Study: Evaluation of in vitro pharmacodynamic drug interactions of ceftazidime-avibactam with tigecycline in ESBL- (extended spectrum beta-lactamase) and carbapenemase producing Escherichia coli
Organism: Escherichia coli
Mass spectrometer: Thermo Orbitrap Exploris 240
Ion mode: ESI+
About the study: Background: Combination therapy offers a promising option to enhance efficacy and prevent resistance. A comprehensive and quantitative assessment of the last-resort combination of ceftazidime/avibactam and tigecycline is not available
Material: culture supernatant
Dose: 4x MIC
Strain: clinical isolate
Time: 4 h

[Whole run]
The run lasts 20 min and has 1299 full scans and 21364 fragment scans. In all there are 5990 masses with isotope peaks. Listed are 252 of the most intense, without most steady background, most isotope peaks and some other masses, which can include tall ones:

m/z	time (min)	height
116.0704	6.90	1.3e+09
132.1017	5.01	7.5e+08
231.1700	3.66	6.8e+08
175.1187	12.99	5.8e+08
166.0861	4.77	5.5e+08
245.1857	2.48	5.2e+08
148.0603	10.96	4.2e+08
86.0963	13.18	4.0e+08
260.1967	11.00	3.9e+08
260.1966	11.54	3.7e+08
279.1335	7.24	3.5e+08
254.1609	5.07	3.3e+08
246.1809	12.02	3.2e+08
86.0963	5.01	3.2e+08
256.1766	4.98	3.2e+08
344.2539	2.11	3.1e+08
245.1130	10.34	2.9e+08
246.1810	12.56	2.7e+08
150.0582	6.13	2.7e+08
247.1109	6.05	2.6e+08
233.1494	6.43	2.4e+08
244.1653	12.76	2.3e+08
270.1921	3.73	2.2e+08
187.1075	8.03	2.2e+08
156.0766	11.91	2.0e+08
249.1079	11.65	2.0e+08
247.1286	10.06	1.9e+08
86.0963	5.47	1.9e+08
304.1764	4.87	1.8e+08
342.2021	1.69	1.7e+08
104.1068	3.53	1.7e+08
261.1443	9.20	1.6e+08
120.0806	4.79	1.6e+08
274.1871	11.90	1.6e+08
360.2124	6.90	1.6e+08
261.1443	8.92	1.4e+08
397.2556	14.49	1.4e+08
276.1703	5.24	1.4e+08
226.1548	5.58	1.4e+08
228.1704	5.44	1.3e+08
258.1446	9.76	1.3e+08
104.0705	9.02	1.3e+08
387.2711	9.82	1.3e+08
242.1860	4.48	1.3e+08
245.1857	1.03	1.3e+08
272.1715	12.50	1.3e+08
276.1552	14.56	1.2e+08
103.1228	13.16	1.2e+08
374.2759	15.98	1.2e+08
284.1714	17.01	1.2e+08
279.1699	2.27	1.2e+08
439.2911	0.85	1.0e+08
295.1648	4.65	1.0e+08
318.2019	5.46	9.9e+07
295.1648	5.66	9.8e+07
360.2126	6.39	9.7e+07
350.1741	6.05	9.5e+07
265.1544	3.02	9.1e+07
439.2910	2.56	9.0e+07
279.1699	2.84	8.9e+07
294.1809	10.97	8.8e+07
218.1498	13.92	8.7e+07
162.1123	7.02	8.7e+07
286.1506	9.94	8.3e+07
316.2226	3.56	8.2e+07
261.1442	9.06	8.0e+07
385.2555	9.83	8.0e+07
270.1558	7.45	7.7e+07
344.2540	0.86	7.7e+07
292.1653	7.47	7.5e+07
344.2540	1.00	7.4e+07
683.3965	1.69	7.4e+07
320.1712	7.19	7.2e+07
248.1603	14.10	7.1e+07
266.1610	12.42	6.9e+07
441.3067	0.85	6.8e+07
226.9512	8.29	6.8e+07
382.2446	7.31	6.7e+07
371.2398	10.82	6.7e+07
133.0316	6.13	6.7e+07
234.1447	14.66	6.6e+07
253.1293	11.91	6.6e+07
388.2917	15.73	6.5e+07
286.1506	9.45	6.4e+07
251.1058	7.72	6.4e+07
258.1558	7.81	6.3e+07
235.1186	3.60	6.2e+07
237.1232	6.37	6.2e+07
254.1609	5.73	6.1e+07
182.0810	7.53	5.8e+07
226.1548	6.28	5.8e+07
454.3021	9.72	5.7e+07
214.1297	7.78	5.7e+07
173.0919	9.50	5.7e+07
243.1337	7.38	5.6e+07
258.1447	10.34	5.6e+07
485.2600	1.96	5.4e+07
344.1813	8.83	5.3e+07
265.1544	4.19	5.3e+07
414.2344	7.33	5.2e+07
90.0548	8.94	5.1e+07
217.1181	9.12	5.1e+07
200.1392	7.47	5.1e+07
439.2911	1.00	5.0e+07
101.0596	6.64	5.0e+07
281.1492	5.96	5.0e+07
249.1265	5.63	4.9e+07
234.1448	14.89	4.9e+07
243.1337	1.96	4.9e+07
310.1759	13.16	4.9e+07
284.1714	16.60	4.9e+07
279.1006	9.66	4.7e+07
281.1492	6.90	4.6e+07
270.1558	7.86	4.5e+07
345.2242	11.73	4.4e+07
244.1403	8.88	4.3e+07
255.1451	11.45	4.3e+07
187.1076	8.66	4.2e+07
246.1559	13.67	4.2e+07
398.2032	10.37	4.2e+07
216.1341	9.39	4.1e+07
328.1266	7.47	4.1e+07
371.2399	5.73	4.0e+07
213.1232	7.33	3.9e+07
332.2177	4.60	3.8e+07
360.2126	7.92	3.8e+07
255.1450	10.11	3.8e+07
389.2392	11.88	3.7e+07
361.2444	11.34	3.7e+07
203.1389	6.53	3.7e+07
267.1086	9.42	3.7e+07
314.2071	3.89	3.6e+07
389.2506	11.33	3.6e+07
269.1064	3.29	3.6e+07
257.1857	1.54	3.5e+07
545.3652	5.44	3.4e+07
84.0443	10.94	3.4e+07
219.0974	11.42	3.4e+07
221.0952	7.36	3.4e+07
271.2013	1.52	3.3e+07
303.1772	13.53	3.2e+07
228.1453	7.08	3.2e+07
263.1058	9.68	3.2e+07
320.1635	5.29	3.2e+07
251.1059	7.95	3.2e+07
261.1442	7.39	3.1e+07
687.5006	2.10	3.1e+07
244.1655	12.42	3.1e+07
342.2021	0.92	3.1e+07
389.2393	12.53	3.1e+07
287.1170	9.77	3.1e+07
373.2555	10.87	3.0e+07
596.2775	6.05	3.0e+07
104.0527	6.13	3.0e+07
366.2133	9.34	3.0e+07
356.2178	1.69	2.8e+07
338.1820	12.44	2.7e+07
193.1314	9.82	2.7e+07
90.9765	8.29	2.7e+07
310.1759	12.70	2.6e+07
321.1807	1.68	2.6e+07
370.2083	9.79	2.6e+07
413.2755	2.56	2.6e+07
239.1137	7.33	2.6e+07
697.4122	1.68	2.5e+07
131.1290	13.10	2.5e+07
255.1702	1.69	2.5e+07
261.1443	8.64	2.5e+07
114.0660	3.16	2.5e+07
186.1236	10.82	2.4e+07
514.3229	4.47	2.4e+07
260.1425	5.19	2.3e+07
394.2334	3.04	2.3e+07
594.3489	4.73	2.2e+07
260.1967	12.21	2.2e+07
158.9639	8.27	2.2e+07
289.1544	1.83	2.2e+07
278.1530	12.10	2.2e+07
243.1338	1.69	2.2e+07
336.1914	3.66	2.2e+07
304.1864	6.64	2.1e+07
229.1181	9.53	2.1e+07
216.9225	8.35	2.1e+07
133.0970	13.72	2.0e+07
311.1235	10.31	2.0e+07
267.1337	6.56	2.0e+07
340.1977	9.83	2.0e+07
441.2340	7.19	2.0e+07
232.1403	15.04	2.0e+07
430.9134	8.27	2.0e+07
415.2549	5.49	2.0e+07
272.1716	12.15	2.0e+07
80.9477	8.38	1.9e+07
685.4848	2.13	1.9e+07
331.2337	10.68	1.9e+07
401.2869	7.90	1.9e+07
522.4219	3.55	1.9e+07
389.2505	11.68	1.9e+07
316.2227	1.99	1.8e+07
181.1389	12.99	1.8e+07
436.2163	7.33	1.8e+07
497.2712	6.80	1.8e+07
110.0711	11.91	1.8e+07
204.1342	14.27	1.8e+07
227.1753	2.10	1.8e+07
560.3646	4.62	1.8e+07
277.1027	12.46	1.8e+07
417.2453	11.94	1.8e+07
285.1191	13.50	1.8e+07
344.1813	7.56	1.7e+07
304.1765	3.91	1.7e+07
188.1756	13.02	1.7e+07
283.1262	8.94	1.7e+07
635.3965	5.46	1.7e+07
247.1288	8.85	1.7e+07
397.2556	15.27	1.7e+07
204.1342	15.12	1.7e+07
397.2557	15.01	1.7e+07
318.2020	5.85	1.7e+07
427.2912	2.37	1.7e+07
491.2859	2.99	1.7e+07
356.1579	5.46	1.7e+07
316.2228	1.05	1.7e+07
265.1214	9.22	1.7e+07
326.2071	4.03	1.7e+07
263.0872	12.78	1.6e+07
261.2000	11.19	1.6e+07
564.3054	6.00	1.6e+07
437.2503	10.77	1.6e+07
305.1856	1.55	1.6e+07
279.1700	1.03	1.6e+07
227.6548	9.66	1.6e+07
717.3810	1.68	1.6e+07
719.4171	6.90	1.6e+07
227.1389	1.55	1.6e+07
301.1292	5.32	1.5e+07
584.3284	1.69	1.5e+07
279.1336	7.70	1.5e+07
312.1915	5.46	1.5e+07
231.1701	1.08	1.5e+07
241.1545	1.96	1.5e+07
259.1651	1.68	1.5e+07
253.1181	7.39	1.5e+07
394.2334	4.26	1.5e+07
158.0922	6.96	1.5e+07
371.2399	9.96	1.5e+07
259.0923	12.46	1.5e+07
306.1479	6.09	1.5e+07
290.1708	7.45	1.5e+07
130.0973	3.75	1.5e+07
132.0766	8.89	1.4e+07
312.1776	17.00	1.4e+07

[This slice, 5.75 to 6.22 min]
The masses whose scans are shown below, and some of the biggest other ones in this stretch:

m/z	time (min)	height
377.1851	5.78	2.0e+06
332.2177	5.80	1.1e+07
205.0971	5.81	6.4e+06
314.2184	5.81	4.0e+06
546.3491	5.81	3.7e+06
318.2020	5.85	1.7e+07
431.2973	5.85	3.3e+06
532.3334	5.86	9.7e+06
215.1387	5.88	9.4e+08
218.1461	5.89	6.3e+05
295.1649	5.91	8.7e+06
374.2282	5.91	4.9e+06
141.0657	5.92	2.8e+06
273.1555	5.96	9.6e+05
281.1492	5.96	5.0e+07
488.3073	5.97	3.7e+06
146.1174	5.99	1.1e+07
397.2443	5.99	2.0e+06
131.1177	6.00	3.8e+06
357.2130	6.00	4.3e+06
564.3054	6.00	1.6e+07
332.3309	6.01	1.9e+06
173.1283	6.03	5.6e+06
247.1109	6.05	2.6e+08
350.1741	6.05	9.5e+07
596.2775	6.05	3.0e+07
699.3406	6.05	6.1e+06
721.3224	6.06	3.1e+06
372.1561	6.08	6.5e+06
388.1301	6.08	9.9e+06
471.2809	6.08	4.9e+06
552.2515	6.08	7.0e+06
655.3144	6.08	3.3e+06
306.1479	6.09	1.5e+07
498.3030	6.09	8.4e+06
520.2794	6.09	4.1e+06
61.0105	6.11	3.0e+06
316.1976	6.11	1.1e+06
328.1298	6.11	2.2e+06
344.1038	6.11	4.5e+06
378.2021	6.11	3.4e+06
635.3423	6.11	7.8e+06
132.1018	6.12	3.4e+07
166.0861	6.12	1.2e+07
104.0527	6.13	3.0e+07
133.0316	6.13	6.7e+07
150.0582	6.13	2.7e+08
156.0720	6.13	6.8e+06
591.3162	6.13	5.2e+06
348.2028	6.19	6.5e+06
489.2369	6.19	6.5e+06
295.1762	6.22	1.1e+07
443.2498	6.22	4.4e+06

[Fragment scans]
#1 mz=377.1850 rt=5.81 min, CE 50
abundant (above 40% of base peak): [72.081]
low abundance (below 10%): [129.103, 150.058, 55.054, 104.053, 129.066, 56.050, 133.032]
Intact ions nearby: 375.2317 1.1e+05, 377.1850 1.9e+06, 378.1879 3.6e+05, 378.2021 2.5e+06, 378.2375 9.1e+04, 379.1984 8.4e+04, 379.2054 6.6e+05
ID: Likely formula C15H28N4O5S ([M+H]+, ion C15H29N4O5S+). Confidence 0.99. Class: Polypeptides.
Assigned peaks:
  55.054 C4H7+
  72.081 C4H10N+
  104.053 C4H10NS+
  129.066 C5H9N2O2+
  129.103 C6H13N2O+
  150.058 C5H12NO2S+

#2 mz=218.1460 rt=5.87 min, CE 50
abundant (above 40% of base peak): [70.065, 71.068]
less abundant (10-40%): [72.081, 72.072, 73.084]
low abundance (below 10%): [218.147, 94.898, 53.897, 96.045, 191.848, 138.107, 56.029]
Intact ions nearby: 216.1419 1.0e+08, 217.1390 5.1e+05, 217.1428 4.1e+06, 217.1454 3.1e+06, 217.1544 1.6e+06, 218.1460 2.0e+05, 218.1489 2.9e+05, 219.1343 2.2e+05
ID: Formula: undetermined. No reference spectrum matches. The spectrum may be mixed.

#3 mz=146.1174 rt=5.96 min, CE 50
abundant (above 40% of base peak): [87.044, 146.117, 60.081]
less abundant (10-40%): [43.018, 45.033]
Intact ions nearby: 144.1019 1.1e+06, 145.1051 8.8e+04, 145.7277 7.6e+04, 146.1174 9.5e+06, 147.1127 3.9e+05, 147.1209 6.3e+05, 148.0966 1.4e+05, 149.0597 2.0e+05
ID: Ion formula C7H16NO2+; adduct and structure open. Confidence 1.00.
Assigned peaks:
  43.018 C2H3O+
  45.033 C2H5O+
  60.081 C3H10N+ (C4H6O2 lost)
  87.044 C4H7O2+ (C3H9N lost)
  146.117 C7H16NO2+ precursor

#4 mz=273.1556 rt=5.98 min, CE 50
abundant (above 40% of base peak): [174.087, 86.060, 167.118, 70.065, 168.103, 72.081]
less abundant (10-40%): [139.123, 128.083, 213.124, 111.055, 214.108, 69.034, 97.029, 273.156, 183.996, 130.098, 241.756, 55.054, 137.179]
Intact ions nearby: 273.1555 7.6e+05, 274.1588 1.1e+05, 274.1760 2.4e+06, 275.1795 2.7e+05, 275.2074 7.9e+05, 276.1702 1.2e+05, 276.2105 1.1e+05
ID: Likely formula C11H20N4O4 ([M+H]+, ion C11H21N4O4+). Confidence 0.98. Class: Carboxylic acids and derivatives.
Assigned peaks:
  55.054 C4H7+
  69.034 C4H5O+
  70.065 C4H8N+
  72.081 C4H10N+
  86.060 C4H8NO+
  97.029 C5H5O2+
  111.055 C5H7N2O+
  128.083 C5H10N3O+
  130.098 C5H12N3O+
  139.123 C8H15N2+
  167.118 C9H15N2O+
  168.103 C9H14NO2+
  174.087 C6H12N3O3+ (C5H9NO lost)
  213.124 C10H17N2O3+ (CH4N2O lost)
  273.156 C11H21N4O4+ precursor

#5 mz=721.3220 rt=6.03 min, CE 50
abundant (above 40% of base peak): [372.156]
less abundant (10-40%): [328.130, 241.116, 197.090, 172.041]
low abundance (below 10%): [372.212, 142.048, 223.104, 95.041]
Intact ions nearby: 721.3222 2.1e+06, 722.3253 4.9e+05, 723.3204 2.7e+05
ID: Ion formula C28H54N6NaO10S2+; adduct and structure open. Confidence 0.98. Class: Carboxylic acids and derivatives.
Assigned peaks:
  142.048 C4H9NNaO3+
  197.090 C7H14N2NaO3+

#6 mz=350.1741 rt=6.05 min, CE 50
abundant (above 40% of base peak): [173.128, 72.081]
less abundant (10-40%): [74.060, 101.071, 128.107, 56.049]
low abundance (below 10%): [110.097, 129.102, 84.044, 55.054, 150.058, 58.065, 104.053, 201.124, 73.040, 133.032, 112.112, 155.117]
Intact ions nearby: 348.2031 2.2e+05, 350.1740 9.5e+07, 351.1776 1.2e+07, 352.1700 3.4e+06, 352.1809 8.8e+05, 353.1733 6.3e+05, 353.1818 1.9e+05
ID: Tentatively Thr-Val-Met, CSCCC(NC(=O)C(NC(=O)C(N)C(C)O)C(C)C)C(=O)O or a related isomer (C14H27N3O5S, [M+H]+). Confidence 0.68.
Assigned peaks:
  55.054 C4H7+
  56.049 C3H6N+
  58.065 C3H8N+
  72.081 C4H10N+
  74.060 C3H8NO+
  84.044 C4H6NO+
  101.071 C4H9N2O+
  104.053 C4H10NS+
  110.097 C7H12N+
  128.107 C7H14NO+
  129.102 C6H13N2O+
  150.058 C5H12NO2S+
  173.128 C8H17N2O2+

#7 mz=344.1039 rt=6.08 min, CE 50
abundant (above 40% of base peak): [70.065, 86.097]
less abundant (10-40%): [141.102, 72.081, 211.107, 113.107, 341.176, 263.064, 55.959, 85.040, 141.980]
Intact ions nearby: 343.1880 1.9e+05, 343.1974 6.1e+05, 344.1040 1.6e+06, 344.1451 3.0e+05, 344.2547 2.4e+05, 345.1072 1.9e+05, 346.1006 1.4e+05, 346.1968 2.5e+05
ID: Likely formula C12H23N3O4S ([M+K]+, ion C12H23KN3O4S+). Confidence 0.90. Class: Carboxylic acids and derivatives. Another ion of the same compound would help confirm this.
Assigned peaks:
  70.065 C4H8N+
  72.081 C4H10N+
  85.040 C3H5N2O+
  86.097 C5H12N+
  113.107 C6H13N2+
  141.102 C7H13N2O+
  211.107 C10H15N2O3+

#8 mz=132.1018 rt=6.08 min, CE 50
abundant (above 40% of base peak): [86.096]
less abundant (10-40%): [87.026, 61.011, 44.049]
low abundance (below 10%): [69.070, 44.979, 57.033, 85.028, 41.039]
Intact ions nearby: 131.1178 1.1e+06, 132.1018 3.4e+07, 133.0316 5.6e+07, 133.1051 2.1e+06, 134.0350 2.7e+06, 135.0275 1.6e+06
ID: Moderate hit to Leucine, CC(C)CC(N)C(=O)O; C6H13NO2 as [M+H]+. The formula is firmer than the structure. Could also be Norleucine (CCCCC(N)C(=O)O).
Assigned peaks:
  41.039 C3H5+ (C3H9NO2 lost)
  44.049 C2H6N+ (C4H8O2 lost)
  69.070 C5H9+ (CH5NO2 lost)
  86.096 C5H12N+ (CH2O2 lost)

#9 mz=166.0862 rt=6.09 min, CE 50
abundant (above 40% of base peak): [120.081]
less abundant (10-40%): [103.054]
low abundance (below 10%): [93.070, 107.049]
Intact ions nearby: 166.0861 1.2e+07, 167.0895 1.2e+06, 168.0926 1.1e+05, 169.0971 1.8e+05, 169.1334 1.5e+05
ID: Level 2: Phenylalanine | C9H11NO2 | [M+H]+ | OC(=O)C(N)Cc1ccccc1. Compound class: Organic acids and derivatives > Carboxylic acids and derivatives.
Assigned peaks:
  93.070 C7H9+ (C2H3NO2 lost)
  103.054 C8H7+ (CH5NO2 lost)
  107.049 C7H7O+ (C2H5NO lost)
  120.081 C8H10N+ (CH2O2 lost)

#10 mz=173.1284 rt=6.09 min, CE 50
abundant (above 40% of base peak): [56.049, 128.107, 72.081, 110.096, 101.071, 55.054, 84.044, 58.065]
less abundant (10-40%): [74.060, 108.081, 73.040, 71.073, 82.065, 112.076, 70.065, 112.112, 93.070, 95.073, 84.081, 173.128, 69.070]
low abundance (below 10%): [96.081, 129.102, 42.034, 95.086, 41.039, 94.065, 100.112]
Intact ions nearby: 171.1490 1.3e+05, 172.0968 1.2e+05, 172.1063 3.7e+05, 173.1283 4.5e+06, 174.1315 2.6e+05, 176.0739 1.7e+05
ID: Ion formula C8H17N2O2+; adduct and structure open. Confidence 0.99.
Assigned peaks:
  41.039 C3H5+
  42.034 C2H4N+
  55.054 C4H7+
  56.049 C3H6N+
  58.065 C3H8N+
  69.070 C5H9+
  70.065 C4H8N+
  72.081 C4H10N+
  73.040 C2H5N2O+
  74.060 C3H8NO+ (C5H9NO lost)
  82.065 C5H8N+ (C3H9NO2 lost)
  84.044 C4H6NO+ (C4H11NO lost)
  84.081 C5H10N+ (C3H7NO2 lost)
  93.070 C7H9+
  94.065 C6H8N+
  95.086 C7H11+ (CH6N2O2 lost)
  96.081 C6H10N+ (C2H7NO2 lost)
  100.112 C6H14N+ (C2H3NO2 lost)
  101.071 C4H9N2O+ (C4H8O lost)
  108.081 C7H10N+
  110.096 C7H12N+ (CH5NO2 lost)
  112.076 C6H10NO+ (C2H7NO lost)
  112.112 C7H14N+ (CH3NO2 lost)
  128.107 C7H14NO+ (CH3NO lost)
  129.102 C6H13N2O+ (C2H4O lost)
  173.128 C8H17N2O2+ precursor

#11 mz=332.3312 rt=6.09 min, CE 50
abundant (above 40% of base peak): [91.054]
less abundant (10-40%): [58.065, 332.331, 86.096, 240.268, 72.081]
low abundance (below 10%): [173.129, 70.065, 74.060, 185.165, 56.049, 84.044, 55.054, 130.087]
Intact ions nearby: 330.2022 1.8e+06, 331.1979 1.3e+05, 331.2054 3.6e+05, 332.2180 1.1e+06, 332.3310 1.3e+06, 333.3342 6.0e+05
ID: Benzyl-dimethyl-tetradecylammonium, CCCCCCCCCCCCCC[N+](C)(C)Cc1ccccc1 or a close isomer (C23H42N, [M]+). Confidence 0.92. Class: Benzene and substituted derivatives.
Assigned peaks:
  58.065 C3H8N+
  72.081 C4H10N+
  86.096 C5H12N+
  91.054 C7H7+
  240.268 C16H34N+ (C7H8 lost)
  332.331 C23H42N+ precursor

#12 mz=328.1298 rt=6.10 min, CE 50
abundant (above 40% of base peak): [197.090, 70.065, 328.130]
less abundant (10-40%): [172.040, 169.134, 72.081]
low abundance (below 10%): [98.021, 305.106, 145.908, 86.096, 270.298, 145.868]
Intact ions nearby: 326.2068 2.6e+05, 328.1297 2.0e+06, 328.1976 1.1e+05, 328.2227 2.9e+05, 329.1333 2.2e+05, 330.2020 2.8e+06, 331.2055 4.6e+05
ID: Comes out with scan 7, and together they fit one molecule, C12H23N3O4S, as [M+K]+ there and [M+Na]+ here. That would make the ion C12H23N3NaO4S+.
Possible structures for C12H23N3O4S [M+Na]+ (probability):
  Gly-Val-Met, CSCCC(NC(=O)C(NC(=O)CN)C(C)C)C(=O)O, p=0.14
  Val-Gly-Met, CSCCC(NC(=O)CNC(=O)C(N)C(C)C)C(=O)O, p=0.03
  not listed, p=0.83
Assigned peaks:
  70.065 C4H8N+
  72.081 C4H10N+
  86.096 C5H12N+
  98.021 C2H5NNaO2+
  169.134 C9H17N2O+
  172.040 C5H11NNaO2S+
  197.090 C7H14N2NaO3+
  328.130 C12H23N3NaO4S+ precursor

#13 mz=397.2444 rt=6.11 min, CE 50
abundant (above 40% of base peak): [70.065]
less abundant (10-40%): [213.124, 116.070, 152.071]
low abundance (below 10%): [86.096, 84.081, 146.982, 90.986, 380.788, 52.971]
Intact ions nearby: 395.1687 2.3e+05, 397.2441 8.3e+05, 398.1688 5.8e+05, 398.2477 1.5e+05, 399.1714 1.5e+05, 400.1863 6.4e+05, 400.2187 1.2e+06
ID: Likely formula C19H32N4O5 ([M+H]+, ion C19H33N4O5+). Confidence 0.97. Class: Polypeptides.
Possible structures for C19H32N4O5 [M+H]+ (probability):
  CC(C)CC(N)C(=O)NC(C)C(=O)N1CCCC1C(=O)N1CCCC1C(=O)O (in silico), p=0.05
  CC(C)CC(NC(=O)C(C)N)C(=O)N1CCCC1C(=O)N1CCCC1C(=O)O (in silico), p=0.04
  CCC(C)C(NC(=O)C(C)N)C(=O)N1CCCC1C(=O)N1CCCC1C(=O)O (in silico), p=0.04
  CCC(C)C(N)C(=O)NC(C)C(=O)N1CCCC1C(=O)N1CCCC1C(=O)O (in silico), p=0.03
  not listed, p=0.84
Assigned peaks:
  70.065 C4H8N+
  84.081 C5H10N+
  86.096 C5H12N+
  116.070 C5H10NO2+
  152.071 C8H10NO2+
  213.124 C10H17N2O3+

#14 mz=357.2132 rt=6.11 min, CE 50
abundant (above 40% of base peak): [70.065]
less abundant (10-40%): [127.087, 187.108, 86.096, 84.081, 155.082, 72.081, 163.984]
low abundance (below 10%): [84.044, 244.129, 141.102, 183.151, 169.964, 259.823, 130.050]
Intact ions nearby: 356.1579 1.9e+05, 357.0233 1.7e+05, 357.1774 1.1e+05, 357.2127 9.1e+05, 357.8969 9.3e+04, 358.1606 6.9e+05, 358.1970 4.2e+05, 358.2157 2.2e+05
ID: Likely formula C16H28N4O5 ([M+H]+, ion C16H29N4O5+). Confidence 0.97. Class: Polypeptides.
Possible structures for C16H28N4O5 [M+H]+ (probability):
  CCC(C)C(N)C(=O)NCC(=O)N1CCCC1C(=O)NC(C)C(=O)O (in silico), p=0.20
  not listed, p=0.80
Assigned peaks:
  70.065 C4H8N+
  72.081 C4H10N+
  84.044 C4H6NO+
  84.081 C5H10N+
  86.096 C5H12N+
  127.087 C6H11N2O+
  141.102 C7H13N2O+
  155.082 C7H11N2O2+
  187.108 C8H15N2O3+
  244.129 C10H18N3O4+

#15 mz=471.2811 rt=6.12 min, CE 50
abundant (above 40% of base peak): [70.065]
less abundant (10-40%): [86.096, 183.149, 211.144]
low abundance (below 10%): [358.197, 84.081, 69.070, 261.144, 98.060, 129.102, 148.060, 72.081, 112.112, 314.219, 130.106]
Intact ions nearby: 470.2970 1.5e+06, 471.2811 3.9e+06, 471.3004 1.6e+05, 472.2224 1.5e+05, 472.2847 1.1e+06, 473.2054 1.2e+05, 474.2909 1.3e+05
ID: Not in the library, but it fragments like diprotin A (CCC(C)C(N)C(=O)N1CCCC1C(=O)NC(C(=O)O)C(C)CC) offset by +129.0426 = +C5H7NO3. That gives C22H38N4O7 ([M+H]+). The scaffold is a hypothesis.
Assigned peaks:
  69.070 C5H9+
  70.065 C4H8N+
  86.096 C5H12N+
  98.060 C5H8NO+
  183.149 C10H19N2O+
  211.144 C11H19N2O2+
  261.144 C11H21N2O5+
  358.197 C16H28N3O6+

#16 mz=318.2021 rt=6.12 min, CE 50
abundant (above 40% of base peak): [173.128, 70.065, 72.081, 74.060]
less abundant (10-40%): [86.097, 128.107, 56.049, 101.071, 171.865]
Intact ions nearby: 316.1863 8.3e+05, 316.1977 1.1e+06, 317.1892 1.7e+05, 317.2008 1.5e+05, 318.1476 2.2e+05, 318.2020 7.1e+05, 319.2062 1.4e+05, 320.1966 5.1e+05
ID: Likely formula C14H27N3O5 ([M+H]+, ion C14H28N3O5+). Confidence 0.96.
Possible structures for C14H27N3O5 [M+H]+ (probability):
  Leu-Ser-Val, CC(C)CC(N)C(=O)NC(CO)C(=O)NC(C(=O)O)C(C)C, p=0.12
  Ser-Leu-Val, CC(C)CC(NC(=O)C(N)CO)C(=O)NC(C(=O)O)C(C)C, p=0.04
  not listed, p=0.84
Assigned peaks:
  56.049 C3H6N+
  70.065 C4H8N+
  72.081 C4H10N+
  74.060 C3H8NO+
  86.097 C5H12N+
  101.071 C4H9N2O+
  128.107 C7H14NO+
  173.128 C8H17N2O2+

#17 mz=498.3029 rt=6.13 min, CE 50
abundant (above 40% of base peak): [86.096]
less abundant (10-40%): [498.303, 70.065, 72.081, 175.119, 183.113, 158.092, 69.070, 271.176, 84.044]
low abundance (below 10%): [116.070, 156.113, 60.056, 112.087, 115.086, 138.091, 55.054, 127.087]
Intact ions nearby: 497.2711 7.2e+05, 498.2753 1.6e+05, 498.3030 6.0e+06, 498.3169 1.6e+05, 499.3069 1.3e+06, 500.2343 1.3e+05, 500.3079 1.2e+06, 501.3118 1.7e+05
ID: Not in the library, but it fragments like Pyroglutamylisoleucylarginine (CCC(C)C(NC(=O)C1CCC(=O)N1)C(=O)NC(CCCN=C(N)N)C(=O)O) offset by +99.0684 = +C5H9NO. That gives C22H39N7O6 ([M+H]+). The formula is firmer than the structure.
Assigned peaks:
  69.070 C5H9+
  70.065 C4H8N+
  72.081 C4H10N+
  84.044 C4H6NO+
  86.096 C5H12N+
  112.087 C5H10N3+
  115.086 C5H11N2O+
  116.070 C5H10NO2+
  156.113 C7H14N3O+
  158.092 C6H12N3O2+
  175.119 C6H15N4O2+
  183.113 C9H15N2O2+
  271.176 C12H23N4O3+
  498.303 C22H40N7O6+ precursor

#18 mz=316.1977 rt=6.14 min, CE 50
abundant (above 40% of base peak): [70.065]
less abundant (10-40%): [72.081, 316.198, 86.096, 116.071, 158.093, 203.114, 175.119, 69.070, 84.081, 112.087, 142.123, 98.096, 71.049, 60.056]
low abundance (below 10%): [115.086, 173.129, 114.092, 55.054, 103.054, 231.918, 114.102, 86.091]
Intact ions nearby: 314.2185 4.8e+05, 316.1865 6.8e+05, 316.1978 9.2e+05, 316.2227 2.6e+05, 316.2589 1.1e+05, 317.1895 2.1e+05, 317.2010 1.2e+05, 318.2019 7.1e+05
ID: Likely formula C13H25N5O4 ([M+H]+, ion C13H26N5O4+). Confidence 0.92. Class: Carboxylic acids and derivatives.
Assigned peaks:
  55.054 C4H7+
  69.070 C5H9+
  70.065 C4H8N+
  71.049 C4H7O+
  72.081 C4H10N+
  84.081 C5H10N+
  86.096 C5H12N+
  98.096 C6H12N+
  103.054 C8H7+
  112.087 C5H10N3+
  114.092 C6H12NO+
  114.102 C5H12N3+
  115.086 C5H11N2O+
  116.071 C5H10NO2+
  142.123 C8H16NO+
  158.093 C6H12N3O2+
  173.129 C8H17N2O2+
  175.119 C6H15N4O2+
  203.114 C7H15N4O3+
  316.198 C13H26N5O4+ precursor

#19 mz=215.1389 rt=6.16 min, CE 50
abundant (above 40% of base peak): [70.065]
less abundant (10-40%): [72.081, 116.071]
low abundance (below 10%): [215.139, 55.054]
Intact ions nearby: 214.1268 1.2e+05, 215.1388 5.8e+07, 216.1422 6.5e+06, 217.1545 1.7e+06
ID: Likely formula C10H18N2O3 ([M+H]+, ion C10H19N2O3+). Confidence 1.00. Class: Carboxylic acids and derivatives.
Assigned peaks:
  70.065 C4H8N+
  72.081 C4H10N+
  116.071 C5H10NO2+ (C5H9NO lost)
  215.139 C10H19N2O3+ precursor

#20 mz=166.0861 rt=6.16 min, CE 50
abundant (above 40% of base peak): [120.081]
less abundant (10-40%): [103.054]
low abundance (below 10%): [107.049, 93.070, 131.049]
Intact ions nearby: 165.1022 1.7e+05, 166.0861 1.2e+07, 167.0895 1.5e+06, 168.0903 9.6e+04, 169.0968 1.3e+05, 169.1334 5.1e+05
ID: Putatively Phenylalanine (C9H11NO2, [M+H]+): NC(Cc1ccccc1)C(=O)O. Belongs to Carboxylic acids and derivatives.
Assigned peaks:
  93.070 C7H9+ (C2H3NO2 lost)
  103.054 C8H7+ (CH5NO2 lost)
  107.049 C7H7O+ (C2H5NO lost)
  120.081 C8H10N+ (CH2O2 lost)
  131.049 C9H7O+ (H2O + NH3 lost)

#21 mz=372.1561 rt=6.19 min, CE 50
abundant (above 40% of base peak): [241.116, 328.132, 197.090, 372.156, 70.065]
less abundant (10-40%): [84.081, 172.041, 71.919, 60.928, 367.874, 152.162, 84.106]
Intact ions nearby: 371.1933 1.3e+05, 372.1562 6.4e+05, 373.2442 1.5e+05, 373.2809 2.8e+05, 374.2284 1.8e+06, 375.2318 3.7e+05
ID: Comes out with scan 6, and the two masses fit one molecule, C14H27N3O5S, as [M+H]+ there and [M+Na]+ here. That would make the ion C14H27N3NaO5S+.
Possible structures for C14H27N3O5S [M+Na]+ (probability):
  Thr-Val-Met, CSCCC(NC(=O)C(NC(=O)C(N)C(C)O)C(C)C)C(=O)O, p=0.08
  Val-Thr-Met, CSCCC(NC(=O)C(NC(=O)C(N)C(C)C)C(C)O)C(=O)O, p=0.04
  not listed, p=0.88
Assigned peaks:
  70.065 C4H8N+
  84.081 C5H10N+
  197.090 C7H14N2NaO3+
  241.116 C9H18N2NaO4+
  372.156 C14H27N3NaO5S+ precursor

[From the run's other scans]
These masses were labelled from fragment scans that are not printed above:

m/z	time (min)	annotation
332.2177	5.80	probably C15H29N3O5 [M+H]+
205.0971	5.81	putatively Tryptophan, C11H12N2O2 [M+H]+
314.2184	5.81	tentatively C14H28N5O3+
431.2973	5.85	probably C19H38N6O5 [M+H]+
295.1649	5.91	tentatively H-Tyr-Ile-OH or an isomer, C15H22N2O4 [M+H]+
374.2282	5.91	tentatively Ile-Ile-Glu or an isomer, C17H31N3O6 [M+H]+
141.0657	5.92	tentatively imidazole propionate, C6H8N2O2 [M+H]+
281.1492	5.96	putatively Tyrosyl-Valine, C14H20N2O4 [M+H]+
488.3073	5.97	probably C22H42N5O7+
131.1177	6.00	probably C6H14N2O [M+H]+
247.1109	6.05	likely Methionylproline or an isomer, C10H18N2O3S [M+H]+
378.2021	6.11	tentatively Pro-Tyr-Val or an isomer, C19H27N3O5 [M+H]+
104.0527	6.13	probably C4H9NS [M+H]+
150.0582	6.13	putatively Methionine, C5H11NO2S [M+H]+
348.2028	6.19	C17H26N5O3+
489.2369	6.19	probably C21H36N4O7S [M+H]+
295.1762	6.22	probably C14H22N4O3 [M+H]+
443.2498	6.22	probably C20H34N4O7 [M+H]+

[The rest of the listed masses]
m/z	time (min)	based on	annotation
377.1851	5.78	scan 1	probably C15H28N4O5S [M+H]+
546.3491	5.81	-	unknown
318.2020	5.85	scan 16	probably C14H27N3O5 [M+H]+
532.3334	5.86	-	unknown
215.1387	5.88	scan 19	probably C10H18N2O3 [M+H]+
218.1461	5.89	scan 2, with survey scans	probably an isotope peak of 215.1387
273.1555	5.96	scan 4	probably C11H20N4O4 [M+H]+
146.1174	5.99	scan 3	C7H16NO2+
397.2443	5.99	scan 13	probably C19H32N4O5 [M+H]+
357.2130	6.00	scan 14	probably C16H28N4O5 [M+H]+
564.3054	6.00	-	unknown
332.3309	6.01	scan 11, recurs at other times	Benzyl-dimethyl-tetradecylammonium or an isomer, C23H42N [M]+, usually a lab contaminant (perhaps background, or a peak's tail)
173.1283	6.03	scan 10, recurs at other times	C8H17N2O2+ (perhaps background, or a peak's tail)
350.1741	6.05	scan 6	tentatively Thr-Val-Met or an isomer, C14H27N3O5S [M+H]+
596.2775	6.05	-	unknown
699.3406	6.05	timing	probably [2M+H]+ of the molecule that gives 350.1741 (tentatively Thr-Val-Met or an isomer)
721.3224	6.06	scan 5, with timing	probably [2M+Na]+ of the molecule that gives 350.1741 (tentatively Thr-Val-Met or an isomer)
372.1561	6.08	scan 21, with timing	probably [M+Na]+ of the molecule that gives 350.1741 (tentatively Thr-Val-Met or an isomer)
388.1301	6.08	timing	probably [M+K]+ of the molecule that gives 350.1741 (tentatively Thr-Val-Met or an isomer)
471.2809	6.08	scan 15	probably C22H38N4O7 [M+H]+
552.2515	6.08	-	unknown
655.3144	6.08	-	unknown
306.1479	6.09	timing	probably [M+H]+ of the molecule that gives 344.1038 (C12H23N3O4S)
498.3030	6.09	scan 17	probably C22H39N7O6 [M+H]+
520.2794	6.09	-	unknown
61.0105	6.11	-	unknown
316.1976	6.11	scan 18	probably C13H25N5O4 [M+H]+
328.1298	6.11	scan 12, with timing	probably [M+Na]+ of the molecule that gives 344.1038 (C12H23N3O4S)
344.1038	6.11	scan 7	probably C12H23N3O4S [M+K]+
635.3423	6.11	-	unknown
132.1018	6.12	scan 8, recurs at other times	tentatively Leucine or an isomer, C6H13NO2 [M+H]+ (perhaps background, or a peak's tail)
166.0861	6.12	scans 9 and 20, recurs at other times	putatively Phenylalanine, C9H11NO2 [M+H]+ (perhaps background, or a peak's tail)
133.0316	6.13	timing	probably [M+H-NH3]+ of the molecule that gives 150.0582 (putatively Methionine)
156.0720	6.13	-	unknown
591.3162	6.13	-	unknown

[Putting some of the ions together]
- At 6.05 min, 5 masses probably come from one molecule, tentatively Thr-Val-Met or an isomer (C14H27N3O5S): 350.1741 [M+H]+, 372.1561 [M+Na]+, 388.1301 [M+K]+, 699.3406 [2M+H]+ and 721.3224 [2M+Na]+.
- At 6.11 min, 3 masses probably come from one molecule, C12H23N3O4S: 344.1038 [M+K]+, 306.1479 [M+H]+ and 328.1298 [M+Na]+.
- At 6.13 min, 2 masses probably come from one molecule, putatively Methionine (C5H11NO2S): 150.0582 [M+H]+ and 133.0316 [M+H-NH3]+.